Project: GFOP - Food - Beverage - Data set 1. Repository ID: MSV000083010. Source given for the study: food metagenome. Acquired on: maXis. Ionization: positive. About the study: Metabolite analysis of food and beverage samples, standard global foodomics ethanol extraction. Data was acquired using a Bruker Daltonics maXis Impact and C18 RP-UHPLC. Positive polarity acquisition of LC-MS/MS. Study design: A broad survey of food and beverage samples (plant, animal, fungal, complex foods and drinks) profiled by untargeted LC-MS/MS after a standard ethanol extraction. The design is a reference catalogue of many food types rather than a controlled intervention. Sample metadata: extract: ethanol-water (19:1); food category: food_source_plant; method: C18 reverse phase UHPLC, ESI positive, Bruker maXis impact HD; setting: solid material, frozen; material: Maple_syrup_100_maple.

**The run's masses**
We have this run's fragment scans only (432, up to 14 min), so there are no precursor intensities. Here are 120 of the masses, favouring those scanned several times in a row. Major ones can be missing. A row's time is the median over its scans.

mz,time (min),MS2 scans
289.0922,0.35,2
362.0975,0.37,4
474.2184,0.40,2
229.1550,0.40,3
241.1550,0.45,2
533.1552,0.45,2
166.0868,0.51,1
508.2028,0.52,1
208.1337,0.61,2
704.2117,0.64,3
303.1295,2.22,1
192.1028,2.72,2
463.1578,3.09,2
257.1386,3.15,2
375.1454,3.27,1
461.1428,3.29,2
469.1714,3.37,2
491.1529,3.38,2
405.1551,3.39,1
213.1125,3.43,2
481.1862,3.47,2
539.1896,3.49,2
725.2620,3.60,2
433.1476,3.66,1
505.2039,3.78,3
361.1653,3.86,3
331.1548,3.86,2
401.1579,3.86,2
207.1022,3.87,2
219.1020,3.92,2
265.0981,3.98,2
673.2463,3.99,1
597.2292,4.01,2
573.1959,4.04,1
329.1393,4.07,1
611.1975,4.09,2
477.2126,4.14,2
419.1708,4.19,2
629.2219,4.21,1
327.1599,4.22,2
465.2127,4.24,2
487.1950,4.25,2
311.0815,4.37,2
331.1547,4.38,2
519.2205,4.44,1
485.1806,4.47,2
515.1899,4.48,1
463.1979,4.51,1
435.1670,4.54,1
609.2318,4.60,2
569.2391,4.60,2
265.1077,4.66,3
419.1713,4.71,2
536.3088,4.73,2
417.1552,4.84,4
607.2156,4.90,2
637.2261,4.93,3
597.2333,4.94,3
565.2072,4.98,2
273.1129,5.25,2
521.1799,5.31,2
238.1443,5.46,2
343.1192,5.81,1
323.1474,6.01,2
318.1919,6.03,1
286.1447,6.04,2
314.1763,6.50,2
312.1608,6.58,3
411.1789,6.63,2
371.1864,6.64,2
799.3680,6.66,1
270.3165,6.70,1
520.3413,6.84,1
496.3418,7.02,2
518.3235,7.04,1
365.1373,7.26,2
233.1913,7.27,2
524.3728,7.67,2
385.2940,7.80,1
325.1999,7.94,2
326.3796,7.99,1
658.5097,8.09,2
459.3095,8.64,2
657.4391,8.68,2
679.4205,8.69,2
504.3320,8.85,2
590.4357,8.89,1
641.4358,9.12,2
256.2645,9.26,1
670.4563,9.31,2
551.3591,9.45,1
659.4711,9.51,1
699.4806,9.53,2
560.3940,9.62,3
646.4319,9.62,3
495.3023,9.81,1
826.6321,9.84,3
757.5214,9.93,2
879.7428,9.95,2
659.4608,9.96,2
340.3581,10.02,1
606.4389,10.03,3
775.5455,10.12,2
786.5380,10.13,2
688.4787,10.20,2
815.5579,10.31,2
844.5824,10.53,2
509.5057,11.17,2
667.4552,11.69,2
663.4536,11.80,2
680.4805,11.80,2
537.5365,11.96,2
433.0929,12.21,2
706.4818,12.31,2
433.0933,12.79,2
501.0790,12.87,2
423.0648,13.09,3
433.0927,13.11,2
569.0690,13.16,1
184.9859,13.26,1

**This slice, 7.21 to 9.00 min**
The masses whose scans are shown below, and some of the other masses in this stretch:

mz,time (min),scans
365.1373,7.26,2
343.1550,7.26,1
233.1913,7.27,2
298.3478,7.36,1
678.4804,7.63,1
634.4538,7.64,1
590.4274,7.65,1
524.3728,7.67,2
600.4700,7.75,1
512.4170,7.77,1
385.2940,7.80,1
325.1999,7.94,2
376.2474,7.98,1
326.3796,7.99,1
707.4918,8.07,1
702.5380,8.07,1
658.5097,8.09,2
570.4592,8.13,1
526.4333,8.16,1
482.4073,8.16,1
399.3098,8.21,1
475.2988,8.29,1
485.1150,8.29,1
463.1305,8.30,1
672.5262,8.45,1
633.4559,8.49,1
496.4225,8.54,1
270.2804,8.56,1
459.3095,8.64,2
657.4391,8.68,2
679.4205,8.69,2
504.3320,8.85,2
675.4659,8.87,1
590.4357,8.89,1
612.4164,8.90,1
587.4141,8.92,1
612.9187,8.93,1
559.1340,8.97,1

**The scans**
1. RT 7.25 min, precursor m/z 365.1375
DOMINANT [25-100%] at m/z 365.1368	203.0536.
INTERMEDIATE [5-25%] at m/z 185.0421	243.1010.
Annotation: Ion formula C20H22NaO5+; adduct and structure open. This ion alone may not settle the call.

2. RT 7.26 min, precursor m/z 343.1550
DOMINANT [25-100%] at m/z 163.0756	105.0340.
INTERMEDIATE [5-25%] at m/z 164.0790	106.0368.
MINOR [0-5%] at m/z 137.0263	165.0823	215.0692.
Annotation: Tentatively Di(propylene glycol) dibenzoate, CC(COCC(C)OC(=O)c1ccccc1)OC(=O)c1ccccc1 (C20H22O5, [M+H]+). Likely class: Benzene and substituted derivatives.
Chance of each structure for C20H22O5 [M+H]+: Di(propylene glycol) dibenzoate, CC(COCC(C)OC(=O)c1ccccc1)OC(=O)c1ccccc1 0.61; 2-(2-benzoyloxypropoxy)propyl benzoate, CC(COC(=O)c1ccccc1)OCC(C)OC(=O)c1ccccc1 0.11; 3-(3-benzoyloxypropoxy)propyl benzoate, O=C(OCCCOCCCOC(=O)c1ccccc1)c1ccccc1 0.10; 2-(1-benzoyloxypropan-2-yloxy)propyl benzoate, CC(COC(=O)c1ccccc1)OC(C)COC(=O)c1ccccc1 0.09; not listed 0.09
Assigned peaks: 105.0340 = C7H5O+; 163.0756 = C10H11O2+

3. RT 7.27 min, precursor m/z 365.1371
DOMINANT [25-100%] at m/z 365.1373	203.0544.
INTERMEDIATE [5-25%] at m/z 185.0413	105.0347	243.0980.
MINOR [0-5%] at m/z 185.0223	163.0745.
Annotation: Elutes with scan 2, and together they fit one molecule, C20H22O5, as [M+H]+ there and [M+Na]+ here. The ion is then C20H22NaO5+.

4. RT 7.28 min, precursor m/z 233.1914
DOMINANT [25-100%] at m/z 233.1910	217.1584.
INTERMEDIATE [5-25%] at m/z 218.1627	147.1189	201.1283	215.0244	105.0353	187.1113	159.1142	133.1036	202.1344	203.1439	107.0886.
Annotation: Best ion formula, uncertain: C16H25O+. This spectrum alone may not be enough to confirm it.

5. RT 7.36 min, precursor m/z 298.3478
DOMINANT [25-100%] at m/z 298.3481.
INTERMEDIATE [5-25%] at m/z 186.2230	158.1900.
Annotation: Ion formula C20H44N+; adduct and structure open. Likely class: Organonitrogen compounds.
Assigned peaks: 186.2230 = C12H28N+; 298.3481 = C20H44N+ (precursor)

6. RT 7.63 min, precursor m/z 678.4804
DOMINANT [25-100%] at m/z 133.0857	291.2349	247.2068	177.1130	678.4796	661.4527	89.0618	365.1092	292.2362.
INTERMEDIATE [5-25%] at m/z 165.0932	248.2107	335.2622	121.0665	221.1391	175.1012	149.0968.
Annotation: C35H68NO11+; most likely C35H64O11 as [M+NH4]+. No structure assigned. Likely class: Phenol ethers. This scan alone may not settle the call.
Chance of each structure for C35H64O11 [M+NH4]+: CCCCCCCCCc1ccc(OCCOCCOCCOCCOCCOCCOCCOCCOCCOCCO)cc1 0.37; CCCCCCCCCc1ccccc1OCCOCCOCCOCCOCCOCCOCCOCCOCCOCCO 0.07; not listed 0.56
Assigned peaks: 133.0857 = C6H13O3+; 149.0968 = C10H13O+; 177.1130 = C8H17O4+; 221.1391 = C10H21O5+; 247.2068 = C17H27O+; 335.2622 = C24H33N+•; 365.1092 = C14H21O11+; 661.4527 = C35H65O11+ (NH3 lost); 678.4796 = C35H68NO11+ (precursor)

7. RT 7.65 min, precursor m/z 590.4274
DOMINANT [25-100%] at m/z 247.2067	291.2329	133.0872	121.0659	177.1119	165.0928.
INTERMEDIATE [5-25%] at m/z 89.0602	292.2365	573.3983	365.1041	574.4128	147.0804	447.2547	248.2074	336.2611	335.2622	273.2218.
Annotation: Tentatively CCCCCCCCCc1ccc(OCCOCCOCCOCCOCCOCCOCCOCCO)cc1 or a related isomer (C31H56O9, [M+NH4]+). Likely class: Benzene and substituted derivatives.
Chance of each structure for C31H56O9 [M+NH4]+: CCCCCCC(C)(C)c1ccc(OCCOCCOCCOCCOCCOCCOCCOCCO)cc1 0.19; CCCCCCCCCc1ccc(OCCOCCOCCOCCOCCOCCOCCOCCO)cc1 0.19; not listed 0.62
Assigned peaks: 121.0659 = C8H9O+; 147.0804 = C10H11O+; 165.0928 = C10H13O2+; 247.2067 = C17H27O+; 273.2218 = C19H29O+; 291.2329 = C19H31O2+

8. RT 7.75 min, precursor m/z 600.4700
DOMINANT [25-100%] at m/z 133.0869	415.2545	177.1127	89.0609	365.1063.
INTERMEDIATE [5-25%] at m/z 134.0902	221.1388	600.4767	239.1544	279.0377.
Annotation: [M+NH4]+ of C30H62O10; probably Polidocanol, CCCCCCCCCCCCOCCOCCOCCOCCOCCOCCOCCOCCOCCO or a near isomer. Likely class: Organooxygen compounds.
Assigned peaks: 89.0609 = C4H9O2+; 133.0869 = C6H13O3+; 177.1127 = C8H17O4+; 221.1388 = C10H21O5+; 415.2545 = C18H39O10+; 600.4767 = C30H66NO10+ (precursor)

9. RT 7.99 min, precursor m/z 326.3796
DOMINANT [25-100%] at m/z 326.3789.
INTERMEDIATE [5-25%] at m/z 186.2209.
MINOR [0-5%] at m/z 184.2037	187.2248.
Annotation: Ion formula C22H48N+; adduct and structure open. This scan alone may not settle the call.

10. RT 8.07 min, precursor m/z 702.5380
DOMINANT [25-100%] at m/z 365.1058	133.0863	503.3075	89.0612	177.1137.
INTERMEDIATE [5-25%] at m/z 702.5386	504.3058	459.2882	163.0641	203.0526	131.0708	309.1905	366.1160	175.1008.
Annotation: Best ion formula, uncertain: C35H76NO12+.
Chance of each structure for C35H72O12 [M+NH4]+: CCCCCCCCCCCCCOCCOCCOCCOCCOCCOCCOCCOCCOCCOCCOCCO 0.26; CCCCCCCCCCCC(C)OCCOCCOCCOCCOCCOCCOCCOCCOCCOCCOCCO (in silico) 0.04; not listed 0.70
Assigned peaks: 131.0708 = C6H11O3+; 133.0863 = C6H13O3+; 177.1137 = C8H17O4+; 503.3075 = C22H47O12+; 504.3058 = C21H46NO12+; 702.5386 = C35H76NO12+ (precursor)

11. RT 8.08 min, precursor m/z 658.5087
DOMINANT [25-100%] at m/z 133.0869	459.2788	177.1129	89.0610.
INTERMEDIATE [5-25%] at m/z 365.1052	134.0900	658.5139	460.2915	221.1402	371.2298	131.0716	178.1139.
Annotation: Best ion formula, uncertain: C33H72NO11+. This scan alone may not settle the call.
Chance of each structure for C33H68O11 [M+NH4]+: C13-Alcohol-10-ethoxylate, CCCCCCCCCCCCCOCCOCCOCCOCCOCCOCCOCCOCCOCCOCCO 0.13; CCCCCCCCCCCC(C)OCCOCCOCCOCCOCCOCCOCCOCCOCCOCCO 0.05; not listed 0.82
Assigned peaks: 89.0610 = C4H9O2+; 131.0716 = C6H11O3+; 133.0869 = C6H13O3+; 177.1129 = C8H17O4+; 221.1402 = C10H21O5+; 371.2298 = C16H35O9+; 658.5139 = C33H72NO11+ (precursor)

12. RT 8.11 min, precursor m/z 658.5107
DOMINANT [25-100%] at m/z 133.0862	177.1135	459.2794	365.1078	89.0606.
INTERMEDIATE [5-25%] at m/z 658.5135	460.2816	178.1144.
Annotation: Best ion formula, uncertain: C33H72NO11+.
Chance of each structure for C33H68O11 [M+NH4]+: C13-Alcohol-10-ethoxylate, CCCCCCCCCCCCCOCCOCCOCCOCCOCCOCCOCCOCCOCCOCCO 0.19; CCCCCCCCCCCC(C)OCCOCCOCCOCCOCCOCCOCCOCCOCCOCCO 0.06; not listed 0.75
Assigned peaks: 89.0606 = C4H9O2+; 133.0862 = C6H13O3+; 177.1135 = C8H17O4+; 658.5135 = C33H72NO11+ (precursor)

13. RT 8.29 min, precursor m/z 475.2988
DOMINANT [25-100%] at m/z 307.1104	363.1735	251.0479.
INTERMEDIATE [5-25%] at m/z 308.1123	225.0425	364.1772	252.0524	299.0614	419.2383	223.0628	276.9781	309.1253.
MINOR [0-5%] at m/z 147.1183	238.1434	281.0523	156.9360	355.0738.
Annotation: C28H44O4P+; most likely C28H43O4P as [M+H]+. No structure assigned. Likely class: Organic phosphoric acids and derivatives.
Assigned peaks: 147.1183 = C11H15+; 251.0479 = C12H12O4P+; 307.1104 = C16H20O4P+; 309.1253 = C16H22O4P+; 363.1735 = C20H28O4P+; 419.2383 = C24H36O4P+ (C4H8 lost)

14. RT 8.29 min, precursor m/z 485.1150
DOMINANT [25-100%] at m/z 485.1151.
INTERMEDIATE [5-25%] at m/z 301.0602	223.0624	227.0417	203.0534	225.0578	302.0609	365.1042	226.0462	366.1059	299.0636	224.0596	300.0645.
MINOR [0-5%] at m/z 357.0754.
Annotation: Best ion formula, uncertain: C23H21F3N2NaO3S+. This ion alone may not settle the call.
Assigned peaks: 226.0462 = C9H8F3NNaO+; 365.1042 = C19H19F2O3S+; 485.1151 = C23H21F3N2NaO3S+ (precursor)

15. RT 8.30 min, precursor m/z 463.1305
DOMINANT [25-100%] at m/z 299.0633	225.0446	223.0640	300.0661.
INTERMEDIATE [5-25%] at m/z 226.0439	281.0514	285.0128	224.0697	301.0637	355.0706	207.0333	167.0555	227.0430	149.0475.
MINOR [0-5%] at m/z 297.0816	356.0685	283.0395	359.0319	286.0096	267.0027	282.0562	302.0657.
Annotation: Formula: undetermined. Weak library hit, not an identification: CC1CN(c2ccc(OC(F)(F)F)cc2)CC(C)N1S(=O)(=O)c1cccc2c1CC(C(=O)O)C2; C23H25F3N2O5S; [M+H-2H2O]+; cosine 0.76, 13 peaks.

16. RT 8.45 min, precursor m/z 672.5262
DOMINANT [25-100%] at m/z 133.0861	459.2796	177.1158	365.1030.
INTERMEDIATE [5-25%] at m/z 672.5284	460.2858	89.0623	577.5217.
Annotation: Best ion formula, uncertain: C34H74NO11+. Likely class: Organooxygen compounds. This scan alone may not settle the call.
Assigned peaks: 133.0861 = C6H13O3+; 177.1158 = C11H15NO+•; 672.5284 = C34H74NO11+ (precursor)

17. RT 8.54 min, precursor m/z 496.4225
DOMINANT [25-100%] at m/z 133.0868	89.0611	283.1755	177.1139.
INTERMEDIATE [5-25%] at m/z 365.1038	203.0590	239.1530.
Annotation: C26H58NO7+; most likely C26H54O7 as [M+NH4]+. No structure assigned. Likely class: Organooxygen compounds.
Assigned peaks: 283.1755 = C12H27O7+

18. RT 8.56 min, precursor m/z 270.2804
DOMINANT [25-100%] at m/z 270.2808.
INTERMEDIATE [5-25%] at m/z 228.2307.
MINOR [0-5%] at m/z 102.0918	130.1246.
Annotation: Best ion formula, uncertain: C17H36NO+.

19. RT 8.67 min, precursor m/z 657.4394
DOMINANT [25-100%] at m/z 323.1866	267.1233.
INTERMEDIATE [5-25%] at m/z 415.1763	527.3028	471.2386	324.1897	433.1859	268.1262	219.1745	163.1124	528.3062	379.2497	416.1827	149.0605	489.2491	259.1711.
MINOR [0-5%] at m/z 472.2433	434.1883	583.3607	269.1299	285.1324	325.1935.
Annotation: Tentatively CC(C)(C)c1cc(CCC(=O)OCC(CO)(CO)COC(=O)CCc2cc(C(C)(C)C)c(O)c(C(C)(C)C)c2)cc(C(C)(C)C)c1O (C39H60O8, [M+H]+). Likely class: Benzene and substituted derivatives.
Chance of each structure for C39H60O8 [M+H]+: CC(C)(C)c1cc(CCC(=O)OCC(CO)(CO)COC(=O)CCc2cc(C(C)(C)C)c(O)c(C(C)(C)C)c2)cc(C(C)(C)C)c1O 0.65; CC(C)(C)c1cc(CCC(=O)OCC(C)(COC(=O)CCc2cc(C(C)(C)C)c(O)c(C(C)(C)C)c2)C(O)O)cc(C(C)(C)C)c1O 0.07; not listed 0.28
Assigned peaks: 149.0605 = C9H9O2+; 163.1124 = C11H15O+; 219.1745 = C15H23O+; 259.1711 = C17H23O2+; 267.1233 = C14H19O5+; 323.1866 = C18H27O5+; 379.2497 = C22H35O5+; 415.1763 = C23H27O7+; 433.1859 = C23H29O8+; 471.2386 = C27H35O7+; 489.2491 = C27H37O8+; 527.3028 = C31H43O7+

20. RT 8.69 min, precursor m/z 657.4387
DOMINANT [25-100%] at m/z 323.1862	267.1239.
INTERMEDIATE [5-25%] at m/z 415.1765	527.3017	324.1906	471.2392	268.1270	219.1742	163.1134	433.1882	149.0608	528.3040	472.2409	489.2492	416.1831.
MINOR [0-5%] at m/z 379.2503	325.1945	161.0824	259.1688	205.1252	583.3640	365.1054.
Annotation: Tentatively CC(C)(C)c1cc(CCC(=O)OCC(CO)(CO)COC(=O)CCc2cc(C(C)(C)C)c(O)c(C(C)(C)C)c2)cc(C(C)(C)C)c1O (C39H60O8, [M+H]+). Likely class: Benzene and substituted derivatives.
Chance of each structure for C39H60O8 [M+H]+: CC(C)(C)c1cc(CCC(=O)OCC(CO)(CO)COC(=O)CCc2cc(C(C)(C)C)c(O)c(C(C)(C)C)c2)cc(C(C)(C)C)c1O 0.65; CC(C)(C)c1cc(CCC(=O)OCC(C)(COC(=O)CCc2cc(C(C)(C)C)c(O)c(C(C)(C)C)c2)C(O)O)cc(C(C)(C)C)c1O 0.07; not listed 0.28
Assigned peaks: 149.0608 = C9H9O2+; 163.1134 = C11H15O+; 267.1239 = C14H19O5+; 323.1862 = C18H27O5+; 379.2503 = C22H35O5+; 415.1765 = C23H27O7+; 433.1882 = C23H29O8+; 471.2392 = C27H35O7+; 489.2492 = C27H37O8+; 527.3017 = C31H43O7+

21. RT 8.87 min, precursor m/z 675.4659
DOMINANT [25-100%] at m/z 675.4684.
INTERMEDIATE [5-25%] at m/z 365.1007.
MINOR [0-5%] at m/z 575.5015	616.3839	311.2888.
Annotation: Best ion formula, uncertain: C34H68NaO11+. This ion alone may not settle the call.

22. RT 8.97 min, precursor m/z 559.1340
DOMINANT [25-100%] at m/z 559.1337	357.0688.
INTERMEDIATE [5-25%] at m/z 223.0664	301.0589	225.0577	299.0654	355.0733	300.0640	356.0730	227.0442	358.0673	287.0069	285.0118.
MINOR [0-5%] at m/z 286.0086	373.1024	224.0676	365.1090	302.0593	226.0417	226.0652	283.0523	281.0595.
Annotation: Likely siloxane background ion. This scan alone may not settle the call.

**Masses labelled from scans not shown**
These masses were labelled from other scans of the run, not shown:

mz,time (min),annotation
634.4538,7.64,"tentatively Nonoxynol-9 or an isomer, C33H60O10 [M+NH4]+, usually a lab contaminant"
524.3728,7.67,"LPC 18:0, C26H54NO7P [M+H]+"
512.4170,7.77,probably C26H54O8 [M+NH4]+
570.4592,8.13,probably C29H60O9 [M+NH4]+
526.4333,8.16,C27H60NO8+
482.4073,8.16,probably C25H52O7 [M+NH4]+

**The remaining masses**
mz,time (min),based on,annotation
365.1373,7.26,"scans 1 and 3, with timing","probably [M+Na]+ of the molecule that gives 343.1550 (tentatively Di(propylene glycol) dibenzoate), usually a lab contaminant"
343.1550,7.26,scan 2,"tentatively Di(propylene glycol) dibenzoate, C20H22O5 [M+H]+, usually a lab contaminant"
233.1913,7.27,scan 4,tentatively C16H25O+
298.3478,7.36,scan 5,C20H44N+
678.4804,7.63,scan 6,probably C35H64O11 [M+NH4]+
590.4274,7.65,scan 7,"tentatively CCCCCCCCCc1ccc(OCCOCCOCCOCCOCCOCCOCCOCCO)cc1 or an isomer, C31H56O9 [M+NH4]+, usually a lab contaminant"
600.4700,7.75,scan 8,"likely Polidocanol or an isomer, C30H62O10 [M+NH4]+, usually a lab contaminant"
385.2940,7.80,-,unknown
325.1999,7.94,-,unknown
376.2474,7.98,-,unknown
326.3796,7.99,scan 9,probably C22H48N+
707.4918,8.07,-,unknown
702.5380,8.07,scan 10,tentatively C35H76NO12+
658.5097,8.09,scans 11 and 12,tentatively C33H72NO11+
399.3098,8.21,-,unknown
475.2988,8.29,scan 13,probably C28H43O4P [M+H]+
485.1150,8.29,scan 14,tentatively C23H21F3N2NaO3S+
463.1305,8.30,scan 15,unknown
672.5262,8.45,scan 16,tentatively C34H74NO11+
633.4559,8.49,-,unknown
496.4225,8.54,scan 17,probably C26H54O7 [M+NH4]+
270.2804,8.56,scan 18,tentatively C17H36NO+
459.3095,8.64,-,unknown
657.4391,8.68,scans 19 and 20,"tentatively CC(C)(C)c1cc(CCC(=O)OCC(CO)(CO)COC(=O)CCc2cc(C(C)(C)C)c(O)c(C(C)(C)C)c2)cc(C(C)(C)C)c1O, C39H60O8 [M+H]+, usually a lab contaminant"
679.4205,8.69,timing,"probably [M+Na]+ of the molecule that gives 657.4391 (C39H60O8), usually a lab contaminant"
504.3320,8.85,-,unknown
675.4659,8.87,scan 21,tentatively C34H68NaO11+
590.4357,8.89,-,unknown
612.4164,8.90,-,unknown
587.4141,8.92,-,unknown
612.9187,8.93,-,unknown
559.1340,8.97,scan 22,probably a siloxane background ion

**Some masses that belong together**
- At 7.26 min, 2 masses probably come from one molecule, tentatively Di(propylene glycol) dibenzoate (C20H22O5), usually a lab contaminant: 343.1550 [M+H]+ and 365.1373 [M+Na]+.
- At 8.68 min, 2 masses probably come from one molecule, tentatively CC(C)(C)c1cc(CCC(=O)OCC(CO)(CO)COC(=O)CCc2cc(C(C)(C)C)c(O)c(C(C)(C)C)c2)cc(C(C)(C)C)c1O (C39H60O8), usually a lab contaminant: 657.4391 [M+H]+ and 679.4205 [M+Na]+.